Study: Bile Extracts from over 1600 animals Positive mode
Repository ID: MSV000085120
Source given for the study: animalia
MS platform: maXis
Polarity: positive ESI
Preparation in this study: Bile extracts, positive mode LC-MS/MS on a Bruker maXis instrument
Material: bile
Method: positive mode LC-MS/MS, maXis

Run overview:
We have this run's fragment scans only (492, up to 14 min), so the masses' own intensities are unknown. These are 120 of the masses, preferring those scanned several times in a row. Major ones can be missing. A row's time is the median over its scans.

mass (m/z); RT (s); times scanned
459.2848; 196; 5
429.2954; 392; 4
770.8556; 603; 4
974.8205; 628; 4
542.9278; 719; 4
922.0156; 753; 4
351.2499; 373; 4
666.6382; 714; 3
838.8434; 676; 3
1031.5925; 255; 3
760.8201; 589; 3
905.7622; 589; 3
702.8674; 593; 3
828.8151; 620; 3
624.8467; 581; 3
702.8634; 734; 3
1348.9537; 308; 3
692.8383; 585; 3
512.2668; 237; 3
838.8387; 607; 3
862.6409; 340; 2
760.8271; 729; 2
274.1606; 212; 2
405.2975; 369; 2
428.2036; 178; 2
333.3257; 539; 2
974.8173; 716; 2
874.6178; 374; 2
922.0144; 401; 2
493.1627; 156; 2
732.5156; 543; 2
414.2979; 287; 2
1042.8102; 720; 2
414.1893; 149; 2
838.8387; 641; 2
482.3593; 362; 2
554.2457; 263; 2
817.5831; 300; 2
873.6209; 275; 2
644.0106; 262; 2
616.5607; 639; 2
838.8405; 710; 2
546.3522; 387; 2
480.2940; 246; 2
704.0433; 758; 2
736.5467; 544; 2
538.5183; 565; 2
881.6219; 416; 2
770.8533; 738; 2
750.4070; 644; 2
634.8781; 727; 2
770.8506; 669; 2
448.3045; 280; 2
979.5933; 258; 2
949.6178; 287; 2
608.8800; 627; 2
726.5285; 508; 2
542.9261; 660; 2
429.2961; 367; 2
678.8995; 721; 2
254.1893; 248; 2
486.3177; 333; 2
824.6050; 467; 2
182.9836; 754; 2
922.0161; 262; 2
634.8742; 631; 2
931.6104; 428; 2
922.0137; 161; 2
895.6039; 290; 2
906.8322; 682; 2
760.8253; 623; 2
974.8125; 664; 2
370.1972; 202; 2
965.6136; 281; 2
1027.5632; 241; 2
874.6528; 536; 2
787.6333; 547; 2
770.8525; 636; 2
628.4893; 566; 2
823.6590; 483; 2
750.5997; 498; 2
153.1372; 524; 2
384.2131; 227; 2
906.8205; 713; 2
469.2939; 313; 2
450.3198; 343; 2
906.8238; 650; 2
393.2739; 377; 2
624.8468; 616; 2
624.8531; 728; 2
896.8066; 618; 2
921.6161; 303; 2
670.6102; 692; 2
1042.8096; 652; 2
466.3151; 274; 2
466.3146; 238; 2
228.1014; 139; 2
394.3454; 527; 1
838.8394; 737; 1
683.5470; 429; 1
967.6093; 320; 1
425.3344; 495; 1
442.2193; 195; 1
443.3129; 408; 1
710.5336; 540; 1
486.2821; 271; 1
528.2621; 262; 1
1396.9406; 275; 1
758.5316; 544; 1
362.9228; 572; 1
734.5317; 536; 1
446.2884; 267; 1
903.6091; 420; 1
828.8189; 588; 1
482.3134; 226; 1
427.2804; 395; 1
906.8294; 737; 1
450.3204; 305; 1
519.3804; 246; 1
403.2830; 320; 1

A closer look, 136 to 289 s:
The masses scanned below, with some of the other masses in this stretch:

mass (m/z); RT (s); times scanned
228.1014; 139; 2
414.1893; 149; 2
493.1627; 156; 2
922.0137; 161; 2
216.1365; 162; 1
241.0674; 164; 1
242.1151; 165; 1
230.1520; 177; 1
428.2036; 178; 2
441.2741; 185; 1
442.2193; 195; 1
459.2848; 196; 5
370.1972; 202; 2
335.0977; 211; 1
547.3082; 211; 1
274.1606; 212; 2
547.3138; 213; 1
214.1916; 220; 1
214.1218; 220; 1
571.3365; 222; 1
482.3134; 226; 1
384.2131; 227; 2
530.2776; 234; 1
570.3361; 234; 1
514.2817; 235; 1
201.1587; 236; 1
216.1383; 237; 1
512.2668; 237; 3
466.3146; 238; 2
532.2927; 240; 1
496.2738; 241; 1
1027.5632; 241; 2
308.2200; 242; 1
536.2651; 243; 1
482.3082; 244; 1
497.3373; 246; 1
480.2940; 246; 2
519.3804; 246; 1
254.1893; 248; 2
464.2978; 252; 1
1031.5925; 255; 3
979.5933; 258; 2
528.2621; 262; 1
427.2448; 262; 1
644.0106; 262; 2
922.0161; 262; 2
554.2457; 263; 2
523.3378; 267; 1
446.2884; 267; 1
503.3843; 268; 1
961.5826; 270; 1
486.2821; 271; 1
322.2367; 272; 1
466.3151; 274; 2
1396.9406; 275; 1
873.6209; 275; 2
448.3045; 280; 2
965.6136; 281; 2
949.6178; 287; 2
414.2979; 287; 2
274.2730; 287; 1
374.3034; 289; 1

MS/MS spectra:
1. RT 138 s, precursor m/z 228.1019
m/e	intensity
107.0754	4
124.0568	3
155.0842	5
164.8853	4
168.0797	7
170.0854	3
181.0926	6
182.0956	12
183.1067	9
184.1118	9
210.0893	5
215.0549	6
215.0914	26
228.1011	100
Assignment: C14H14NO2+; most likely C14H13NO2 as [M+H]+. No structure assigned. Estimated probability 0.87.
Fragment ions: 155.0842 C12H11+ (loss of C2H3NO2); 168.0797 C12H10N+ (loss of C2H4O2); 182.0956 C13H12N+ (loss of CH2O2); 184.1118 C13H14N+ (loss of CO2); 210.0893 C14H12NO+ (loss of H2O); 228.1011 C14H14NO2+ (precursor)
Candidates for C14H13NO2 [M+H]+, with the chance of each: 1,2,3,4-tetrahydroacridine-9-carboxylic acid, O=C(O)c1c2c(nc3ccccc13)CCCC2 0.10; 4-(4-methylanilino)benzoic acid, Cc1ccc(Nc2ccc(C(=O)O)cc2)cc1 0.08; other 0.82

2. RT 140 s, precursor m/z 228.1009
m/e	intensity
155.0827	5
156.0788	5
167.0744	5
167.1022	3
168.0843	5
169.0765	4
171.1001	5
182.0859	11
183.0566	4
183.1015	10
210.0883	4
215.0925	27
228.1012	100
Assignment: C14H14NO2+; most likely C14H13NO2 as [M+H]+. No structure assigned. Estimated probability 0.71.
Fragment ions: 156.0788 C11H10N+ (loss of C3H4O2); 210.0883 C14H12NO+ (loss of H2O); 228.1012 C14H14NO2+ (precursor)

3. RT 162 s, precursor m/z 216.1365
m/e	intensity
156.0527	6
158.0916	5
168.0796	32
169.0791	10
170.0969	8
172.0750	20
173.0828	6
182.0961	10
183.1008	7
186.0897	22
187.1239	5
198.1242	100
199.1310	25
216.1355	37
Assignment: C14H18NO+; most likely C14H17NO as [M+H]+. No structure assigned.

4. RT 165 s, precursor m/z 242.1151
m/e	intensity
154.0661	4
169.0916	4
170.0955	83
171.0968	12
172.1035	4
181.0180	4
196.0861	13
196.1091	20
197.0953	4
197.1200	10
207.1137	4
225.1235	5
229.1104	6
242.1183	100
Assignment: Precursor loses CH2O2 to 196.1091. Candidate ion formulas, none certain: C15H16NO2+, score 0.61. Top candidate: [M+H]+ of C15H15NO2. If C15H16NO2+: assigned ions: 197.0953 C14H13O+, 196.1091 C14H14N+, 170.0955 C12H12N+. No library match.

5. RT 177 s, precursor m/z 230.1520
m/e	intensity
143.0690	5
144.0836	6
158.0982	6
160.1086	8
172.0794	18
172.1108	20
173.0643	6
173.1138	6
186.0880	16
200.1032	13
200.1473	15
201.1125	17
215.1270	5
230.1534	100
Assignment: Tentative composition C15H20NO+.

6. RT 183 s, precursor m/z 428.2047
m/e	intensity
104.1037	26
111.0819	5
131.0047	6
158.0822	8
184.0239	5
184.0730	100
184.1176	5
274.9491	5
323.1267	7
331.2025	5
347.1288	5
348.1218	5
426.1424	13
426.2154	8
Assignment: A weak lead: LPC 9:1;O2, C17H34NO9P, [M+H]+. A better scan would help confirm this. Estimated probability 0.68.
Fragment ions: 184.0239 C7H6NO5+; 348.1218 C14H23NO7P+

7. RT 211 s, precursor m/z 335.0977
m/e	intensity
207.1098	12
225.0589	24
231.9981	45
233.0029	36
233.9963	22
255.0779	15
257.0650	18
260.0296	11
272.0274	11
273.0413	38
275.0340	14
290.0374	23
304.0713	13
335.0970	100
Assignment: Tentative composition C17H20ClN2OS+. Estimated probability 0.72. Class: Benzothiazines.
Fragment ions: 231.9981 C12H7ClNS+ (loss of C5H13NO); 260.0296 C14H11ClNS+ (loss of C3H9NO); 272.0274 C15H11ClNS+; 290.0374 C15H13ClNOS+ (loss of C2H7N); 335.0970 C17H20ClN2OS+ (precursor)

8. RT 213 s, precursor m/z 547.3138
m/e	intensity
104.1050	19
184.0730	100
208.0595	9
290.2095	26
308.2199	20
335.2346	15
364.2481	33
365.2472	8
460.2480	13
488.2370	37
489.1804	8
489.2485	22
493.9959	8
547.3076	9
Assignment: Precursor loses C3H9N to 488.2370. Fragments with one fitting formula: 104.1050 C5H14NO+. No formula scored well. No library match.

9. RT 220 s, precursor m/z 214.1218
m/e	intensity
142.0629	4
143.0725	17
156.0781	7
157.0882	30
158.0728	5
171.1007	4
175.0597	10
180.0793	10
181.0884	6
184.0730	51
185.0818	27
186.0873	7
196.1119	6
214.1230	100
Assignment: Ion C14H16NO+; neutral C14H15NO, RDBE 8; structure open.
Fragment ions: 142.0629 C10H8N+ (loss of C4H8O); 156.0781 C11H10N+ (loss of C3H6O); 180.0793 C13H10N+; 196.1119 C14H14N+ (loss of H2O); 214.1230 C14H16NO+ (precursor)

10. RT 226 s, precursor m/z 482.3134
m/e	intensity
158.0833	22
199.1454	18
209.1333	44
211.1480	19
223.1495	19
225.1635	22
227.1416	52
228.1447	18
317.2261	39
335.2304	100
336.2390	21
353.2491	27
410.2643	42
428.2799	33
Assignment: C26H44NO7+; most likely C26H43NO7 as [M+H]+. No structure assigned. Estimated probability 0.95. Class: Steroids and steroid derivatives.
Fragment ions: 199.1454 C15H19+; 209.1333 C16H17+; 211.1480 C16H19+; 225.1635 C17H21+; 227.1416 C16H19O+; 317.2261 C24H29+; 336.2390 C16H34NO6+ (loss of C10H10O); 410.2643 C26H36NO3+; 428.2799 C26H38NO4+ (loss of 3 H2O)
Candidates for C26H43NO7 [M+H]+, with the chance of each: CC(CCC(=O)NCC(=O)O)C1CCC2C3C(O)CC4C(O)C(O)CCC4(C)C3CC(O)C12C 0.06; CC(CCC(=O)NCC(=O)O)C1CCC2C3C(O)C(O)C4CC(O)CCC4(C)C3CC(O)C12C (in silico) 0.05; CC(CCC(=O)NCC(=O)O)C1CCC2C3C(O)CC4CC(O)CC(O)C4(C)C3CC(O)C12C (in silico) 0.03; other 0.86

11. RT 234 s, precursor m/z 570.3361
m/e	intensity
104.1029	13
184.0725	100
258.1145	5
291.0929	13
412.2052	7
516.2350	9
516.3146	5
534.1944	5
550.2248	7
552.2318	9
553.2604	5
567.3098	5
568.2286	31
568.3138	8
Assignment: A weak lead: LPC 18:1;O3, C26H52NO10P, [M+H]+. A better scan would help confirm this. Estimated probability 0.80.
Fragment ions: 184.0725 C5H15NO4P+; 412.2052 C17H35NO8P+ (loss of C9H18O2)

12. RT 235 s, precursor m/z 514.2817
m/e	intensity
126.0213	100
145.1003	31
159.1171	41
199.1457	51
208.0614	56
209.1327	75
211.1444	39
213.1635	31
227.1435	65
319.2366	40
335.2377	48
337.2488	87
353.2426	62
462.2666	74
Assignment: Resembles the [M+H-H2O]+ spectrum of Taurocholic acid (CC(CCC(=O)NCCS(=O)(=O)O)C1CCC2C3C(O)CC4CC(O)CCC4(C)C3CC(O)C12C, m/z 498.2884); the precursor differs by +O. (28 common, 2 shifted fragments) That gives C26H44NO7S+. The scaffold is a hypothesis.
Fragment ions: 126.0213 C2H8NO3S+; 145.1003 C11H13+; 159.1171 C12H15+; 199.1457 C15H19+; 208.0614 C7H14NO4S+; 213.1635 C16H21+; 319.2366 C24H31+; 337.2488 C24H33O+; 353.2426 C24H33O2+

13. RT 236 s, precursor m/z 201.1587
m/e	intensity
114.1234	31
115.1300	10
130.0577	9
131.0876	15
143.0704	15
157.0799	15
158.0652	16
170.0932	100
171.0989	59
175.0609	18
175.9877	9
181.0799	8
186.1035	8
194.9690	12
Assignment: Tentative composition C10H21N2O2+. A better scan would help confirm this.

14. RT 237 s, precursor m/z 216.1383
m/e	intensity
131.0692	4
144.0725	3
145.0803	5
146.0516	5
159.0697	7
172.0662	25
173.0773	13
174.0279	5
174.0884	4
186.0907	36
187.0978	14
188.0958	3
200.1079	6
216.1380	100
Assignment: C14H18NO+; most likely C14H17NO as [M+H]+. No structure assigned.

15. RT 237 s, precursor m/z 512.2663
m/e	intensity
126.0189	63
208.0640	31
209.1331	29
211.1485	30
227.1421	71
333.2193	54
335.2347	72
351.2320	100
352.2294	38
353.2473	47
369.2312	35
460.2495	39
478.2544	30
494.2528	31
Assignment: The ion is C26H42NO7S+. Estimated probability 0.93. Class: Steroids and steroid derivatives.
Fragment ions: 126.0189 C5H4NO3+; 208.0640 C7H14NO4S+; 227.1421 C16H19O+; 494.2528 C26H40NO6S+ (loss of H2O)

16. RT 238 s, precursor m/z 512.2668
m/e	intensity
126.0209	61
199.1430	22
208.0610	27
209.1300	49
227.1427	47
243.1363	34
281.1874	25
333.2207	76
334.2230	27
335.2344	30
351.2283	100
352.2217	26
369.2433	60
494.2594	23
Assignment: The ion is C26H42NO7S+. Estimated probability 0.99.
Fragment ions: 126.0209 C2H8NO3S+; 209.1300 C16H17+; 243.1363 C16H19O2+; 281.1874 C20H25O+; 335.2344 C24H31O+; 351.2283 C24H31O2+
Candidates, with the chance of each: CC(CCC(=O)NCCS(=O)(=O)O)C1CCC2C3C(O)C(O)C4CC(=O)CCC4(C)C3CC(O)C12C as [M+H-H2O]+ 0.06; CC(CCC(=O)NCCS(=O)(=O)O)C1CCC2C3C(=O)CC4CC(=O)CCC4(C)C3CC(O)C12C as [M+H]+ (in silico) 0.05; other 0.89

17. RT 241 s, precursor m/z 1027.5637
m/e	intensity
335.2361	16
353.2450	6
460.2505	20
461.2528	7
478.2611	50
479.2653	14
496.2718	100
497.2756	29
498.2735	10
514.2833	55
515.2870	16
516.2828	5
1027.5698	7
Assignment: The ion is C52H87N2O14S2+. Estimated probability 0.99. Class: Steroids and steroid derivatives.

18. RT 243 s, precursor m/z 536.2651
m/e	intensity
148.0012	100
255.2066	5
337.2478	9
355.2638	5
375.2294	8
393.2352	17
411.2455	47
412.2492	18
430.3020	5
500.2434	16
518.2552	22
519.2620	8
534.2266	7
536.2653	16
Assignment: [M+Na]+ of C26H43NO7S; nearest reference C1C(O)C2C(CC(O)C3(C)C(C(C)CCC(=O)NCCS(=O)(=O)O)CCC23)C2(C)CCC(=O)CC12, or a close isomer.
Fragment ions: 411.2455 C24H36NaO4+ (loss of C2H7NO3S); 518.2552 C26H41NNaO6S+ (loss of H2O); 536.2653 C26H43NNaO7S+ (precursor)

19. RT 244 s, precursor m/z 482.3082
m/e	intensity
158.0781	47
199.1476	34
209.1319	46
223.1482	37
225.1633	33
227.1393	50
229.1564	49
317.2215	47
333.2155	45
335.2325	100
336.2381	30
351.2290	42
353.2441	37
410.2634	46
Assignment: C26H44NO7+; most likely C26H43NO7 as [M+H]+. No structure assigned. Estimated probability 0.93. Class: Steroids and steroid derivatives.
Fragment ions: 199.1476 C15H19+; 209.1319 C16H17+; 223.1482 C17H19+; 225.1633 C17H21+; 227.1393 C16H19O+; 229.1564 C16H21O+; 317.2215 C24H29+; 335.2325 C24H31O+; 351.2290 C24H31O2+; 353.2441 C24H33O2+
Candidates for C26H43NO7 [M+H]+, with the chance of each: CC(CCC(=O)NCC(=O)O)C1CCC2C3C(O)CC4C(O)C(O)CCC4(C)C3CC(O)C12C 0.06; CC(CCC(=O)NCC(=O)O)C1CCC2C3C(O)C(O)C4CC(O)CCC4(C)C3CC(O)C12C (in silico) 0.05; CC(CCC(=O)NCC(=O)O)C1CCC2C3C(O)CC4CC(O)CC(O)C4(C)C3CC(O)C12C (in silico) 0.03; other 0.86

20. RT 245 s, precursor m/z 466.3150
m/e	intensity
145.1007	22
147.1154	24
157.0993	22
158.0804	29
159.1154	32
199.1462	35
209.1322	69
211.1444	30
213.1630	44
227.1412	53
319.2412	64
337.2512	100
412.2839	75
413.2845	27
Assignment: C26H43NO6, [M+H]+: glycocholic acid or an isomer (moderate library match). CC(CCC(=O)NCC(=O)O)C1CCC2C3C(O)CC4CC(O)CCC4(C)C3CC(O)C12C Ambiguous: glycohyocholic acid (CC(CCC(=O)NCC(=O)O)C1CCC2C3C(O)C(O)C4CC(O)CCC4(C)C3CCC12C) fits too.
Fragment ions: 145.1007 C11H13+; 147.1154 C11H15+; 157.0993 C12H13+; 158.0804 C7H12NO3+; 159.1154 C12H15+; 199.1462 C15H19+; 209.1322 C16H17+; 213.1630 C16H21+; 227.1412 C16H19O+; 319.2412 C24H31+; 337.2512 C24H33O+; 412.2839 C26H38NO3+ (loss of 3 H2O)

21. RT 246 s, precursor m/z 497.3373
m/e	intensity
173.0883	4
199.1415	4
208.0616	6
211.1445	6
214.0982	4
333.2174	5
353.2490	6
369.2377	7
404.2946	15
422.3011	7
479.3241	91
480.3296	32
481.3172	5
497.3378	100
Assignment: Tentative composition C30H45N2O4+. Estimated probability 0.54.
Fragment ions: 199.1415 C10H19N2O2+; 211.1445 C11H19N2O2+; 353.2490 C24H33O2+ (loss of C6H12N2O2); 369.2377 C24H33O3+ (loss of C6H12N2O); 404.2946 C28H38NO+ (loss of C2H7NO3); 422.3011 C28H40NO2+ (loss of C2H5NO2); 479.3241 C30H43N2O3+ (loss of H2O); 497.3378 C30H45N2O4+ (precursor)

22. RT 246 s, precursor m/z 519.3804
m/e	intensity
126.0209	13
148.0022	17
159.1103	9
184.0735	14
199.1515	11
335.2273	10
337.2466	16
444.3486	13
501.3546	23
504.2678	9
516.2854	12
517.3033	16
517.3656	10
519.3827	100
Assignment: Precursor loses C2H5NO2 to 444.3486. No formula scored well. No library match.

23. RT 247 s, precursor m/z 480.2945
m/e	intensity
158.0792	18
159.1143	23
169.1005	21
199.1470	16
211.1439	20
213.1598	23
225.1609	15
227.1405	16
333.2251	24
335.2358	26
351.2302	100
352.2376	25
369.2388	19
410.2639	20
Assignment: C26H42NO7+; most likely C26H41NO7 as [M+H]+. No structure assigned. Estimated probability 0.91.
Fragment ions: 158.0792 C7H12NO3+; 159.1143 C12H15+; 169.1005 C13H13+; 199.1470 C15H19+; 225.1609 C17H21+; 227.1405 C16H19O+; 333.2251 C17H33O6+ (loss of C9H9NO); 335.2358 C24H31O+; 351.2302 C24H31O2+; 369.2388 C24H33O3+
Candidates for C26H41NO7 [M+H]+, with the chance of each: CC(CCC(=O)NCC(=O)O)C1CCC2C3C(O)CC4CC(O)CCC4(C)C3C(=O)C(O)C12C (in silico) 0.07; CC(CCC(=O)NCC(=O)O)C1CCC2C3C(O)C(=O)C4CC(O)CCC4(C)C3CC(O)C12C (in silico) 0.05; other 0.88

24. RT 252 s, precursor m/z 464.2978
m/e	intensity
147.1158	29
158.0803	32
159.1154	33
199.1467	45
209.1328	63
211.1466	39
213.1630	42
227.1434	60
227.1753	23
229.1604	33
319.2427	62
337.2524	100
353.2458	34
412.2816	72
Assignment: The ion is C26H42NO6+. Estimated probability 0.98. Class: Steroids and steroid derivatives.
Fragment ions: 147.1158 C11H15+; 158.0803 C7H12NO3+; 159.1154 C12H15+; 199.1467 C15H19+; 209.1328 C16H17+; 211.1466 C16H19+; 213.1630 C16H21+; 227.1434 C16H19O+; 337.2524 C24H33O+; 353.2458 C24H33O2+

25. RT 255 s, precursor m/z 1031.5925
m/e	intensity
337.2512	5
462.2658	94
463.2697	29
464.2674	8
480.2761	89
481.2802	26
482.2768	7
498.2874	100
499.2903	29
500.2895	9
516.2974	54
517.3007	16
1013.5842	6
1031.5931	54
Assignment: The ion is C52H91N2O14S2+. Estimated probability 0.94.
Fragment ions: 1013.5842 C52H89N2O13S2+ (loss of H2O); 1031.5931 C52H91N2O14S2+ (precursor)

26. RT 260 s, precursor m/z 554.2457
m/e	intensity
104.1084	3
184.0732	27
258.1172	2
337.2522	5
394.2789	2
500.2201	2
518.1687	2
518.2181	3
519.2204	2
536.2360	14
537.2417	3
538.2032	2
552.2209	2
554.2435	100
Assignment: The ion is best explained as C28H34ClFN7O2+.
Fragment ions: 258.1172 C12H18ClFN3+; 500.2201 C26H32ClFN5O2+ (loss of C2H2N2); 518.2181 C28H30ClFN7+ (loss of 2 H2O); 519.2204 C28H32ClN6O2+ (loss of H2FN); 536.2360 C28H32ClFN7O+ (loss of H2O); 554.2435 C28H34ClFN7O2+ (precursor)

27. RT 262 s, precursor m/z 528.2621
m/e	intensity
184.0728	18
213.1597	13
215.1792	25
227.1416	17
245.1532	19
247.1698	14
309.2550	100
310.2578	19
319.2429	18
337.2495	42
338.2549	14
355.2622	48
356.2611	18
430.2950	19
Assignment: C26H42NO8S+; most likely C26H41NO8S as [M+H]+. No structure assigned. Estimated probability 0.93.
Fragment ions: 227.1416 C16H19O+; 309.2550 C23H33+; 337.2495 C24H33O+; 356.2611 C20H38NO2S+ (loss of C6H4O6); 430.2950 C26H40NO4+ (loss of H2O4S)
Candidates for C26H41NO8S [M+H]+, with the chance of each: CC(CCC(=O)NCC(=O)O)C1CCC2C3CCC4CC(OS(=O)(=O)O)CCC4(C)C3CC(=O)C12C (in silico) 0.21; other 0.79

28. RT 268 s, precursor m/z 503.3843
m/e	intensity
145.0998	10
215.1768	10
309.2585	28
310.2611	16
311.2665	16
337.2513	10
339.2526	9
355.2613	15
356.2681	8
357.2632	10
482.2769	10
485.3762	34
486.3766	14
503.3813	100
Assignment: No formula scored well. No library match.

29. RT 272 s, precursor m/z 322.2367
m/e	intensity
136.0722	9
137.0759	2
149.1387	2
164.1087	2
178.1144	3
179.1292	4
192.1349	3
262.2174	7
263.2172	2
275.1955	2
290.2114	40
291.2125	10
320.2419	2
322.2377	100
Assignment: Tentative composition C19H32NO3+. A better scan would help confirm this. Estimated probability 0.77.
Fragment ions: 262.2174 C17H28NO+ (loss of C2H4O2); 290.2114 C18H28NO2+ (loss of CH4O); 322.2377 C19H32NO3+ (precursor)

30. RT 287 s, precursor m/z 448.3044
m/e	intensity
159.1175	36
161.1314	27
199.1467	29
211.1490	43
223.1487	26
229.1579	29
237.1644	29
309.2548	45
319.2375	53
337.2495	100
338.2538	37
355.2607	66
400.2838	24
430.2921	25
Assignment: The ion is C26H42NO5+. Estimated probability 1.00. Class: Steroids and steroid derivatives.
Fragment ions: 159.1175 C12H15+; 161.1314 C12H17+; 199.1467 C15H19+; 211.1490 C16H19+; 223.1487 C17H19+; 229.1579 C16H21O+; 237.1644 C18H21+; 309.2548 C23H33+ (loss of C3H9NO5); 319.2375 C24H31+; 337.2495 C24H33O+; 355.2607 C24H35O2+ (loss of C2H7NO3); 400.2838 C25H38NO3+ (loss of CH4O2); 430.2921 C26H40NO4+ (loss of H2O)

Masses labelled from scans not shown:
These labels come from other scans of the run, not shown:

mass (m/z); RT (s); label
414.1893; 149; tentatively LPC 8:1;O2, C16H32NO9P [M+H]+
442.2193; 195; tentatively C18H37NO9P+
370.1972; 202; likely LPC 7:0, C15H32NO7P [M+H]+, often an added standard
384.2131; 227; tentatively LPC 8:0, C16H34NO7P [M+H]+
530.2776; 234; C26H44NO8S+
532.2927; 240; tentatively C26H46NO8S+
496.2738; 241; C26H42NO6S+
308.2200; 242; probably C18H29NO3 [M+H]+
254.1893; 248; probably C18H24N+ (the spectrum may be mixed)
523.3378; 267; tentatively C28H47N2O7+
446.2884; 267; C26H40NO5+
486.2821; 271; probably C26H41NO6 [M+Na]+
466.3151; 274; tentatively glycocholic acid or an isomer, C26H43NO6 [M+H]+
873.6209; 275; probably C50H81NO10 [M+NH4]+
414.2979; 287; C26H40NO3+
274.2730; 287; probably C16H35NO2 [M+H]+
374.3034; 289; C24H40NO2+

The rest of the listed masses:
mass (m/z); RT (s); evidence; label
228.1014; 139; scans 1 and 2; probably C14H13NO2 [M+H]+
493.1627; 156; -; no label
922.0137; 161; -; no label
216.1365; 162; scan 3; probably C14H17NO [M+H]+
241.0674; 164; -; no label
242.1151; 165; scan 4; no label
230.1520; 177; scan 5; tentatively C15H20NO+
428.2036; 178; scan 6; tentatively LPC 9:1;O2, C17H34NO9P [M+H]+
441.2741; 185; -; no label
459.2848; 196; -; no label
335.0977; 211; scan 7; tentatively C17H20ClN2OS+
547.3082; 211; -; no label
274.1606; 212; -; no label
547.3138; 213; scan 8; no label
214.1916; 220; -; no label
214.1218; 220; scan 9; C14H16NO+
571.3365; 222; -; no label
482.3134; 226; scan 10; probably C26H43NO7 [M+H]+
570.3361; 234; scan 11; tentatively LPC 18:1;O3, C26H52NO10P [M+H]+
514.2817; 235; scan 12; C26H44NO7S+
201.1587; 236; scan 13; tentatively C10H21N2O2+
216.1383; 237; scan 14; probably C14H17NO [M+H]+
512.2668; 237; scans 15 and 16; C26H42NO7S+
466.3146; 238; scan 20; tentatively glycocholic acid or an isomer, C26H43NO6 [M+H]+
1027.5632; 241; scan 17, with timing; probably [2M+H]+ of the molecule that gives 536.2651 (C26H43NO7S)
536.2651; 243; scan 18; tentatively CC(CCC(=O)NCCS(=O)(=O)O)C1CCC2C3C(O)CC4CC(=O)CCC4(C)C3CC(O)C12C or an isomer, C26H43NO7S [M+Na]+
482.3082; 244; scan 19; probably C26H43NO7 [M+H]+
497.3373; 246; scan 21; tentatively C30H45N2O4+
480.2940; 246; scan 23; probably C26H41NO7 [M+H]+
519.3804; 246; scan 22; no label
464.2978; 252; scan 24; C26H42NO6+
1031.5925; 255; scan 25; C52H91N2O14S2+
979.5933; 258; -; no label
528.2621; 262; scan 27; probably C26H41NO8S [M+H]+
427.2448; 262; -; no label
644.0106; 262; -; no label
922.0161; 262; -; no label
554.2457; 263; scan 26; C28H34ClFN7O2+
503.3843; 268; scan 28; no label
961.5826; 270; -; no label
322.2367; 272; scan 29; tentatively C19H32NO3+
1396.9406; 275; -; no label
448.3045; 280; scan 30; C26H42NO5+
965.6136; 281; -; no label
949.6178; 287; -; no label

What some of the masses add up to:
- At 243 s, 2 masses probably come from one molecule, tentatively CC(CCC(=O)NCCS(=O)(=O)O)C1CCC2C3C(O)CC4CC(=O)CCC4(C)C3CC(O)C12C or an isomer (C26H43NO7S): 536.2651 [M+Na]+ and 1027.5632 [2M+H]+.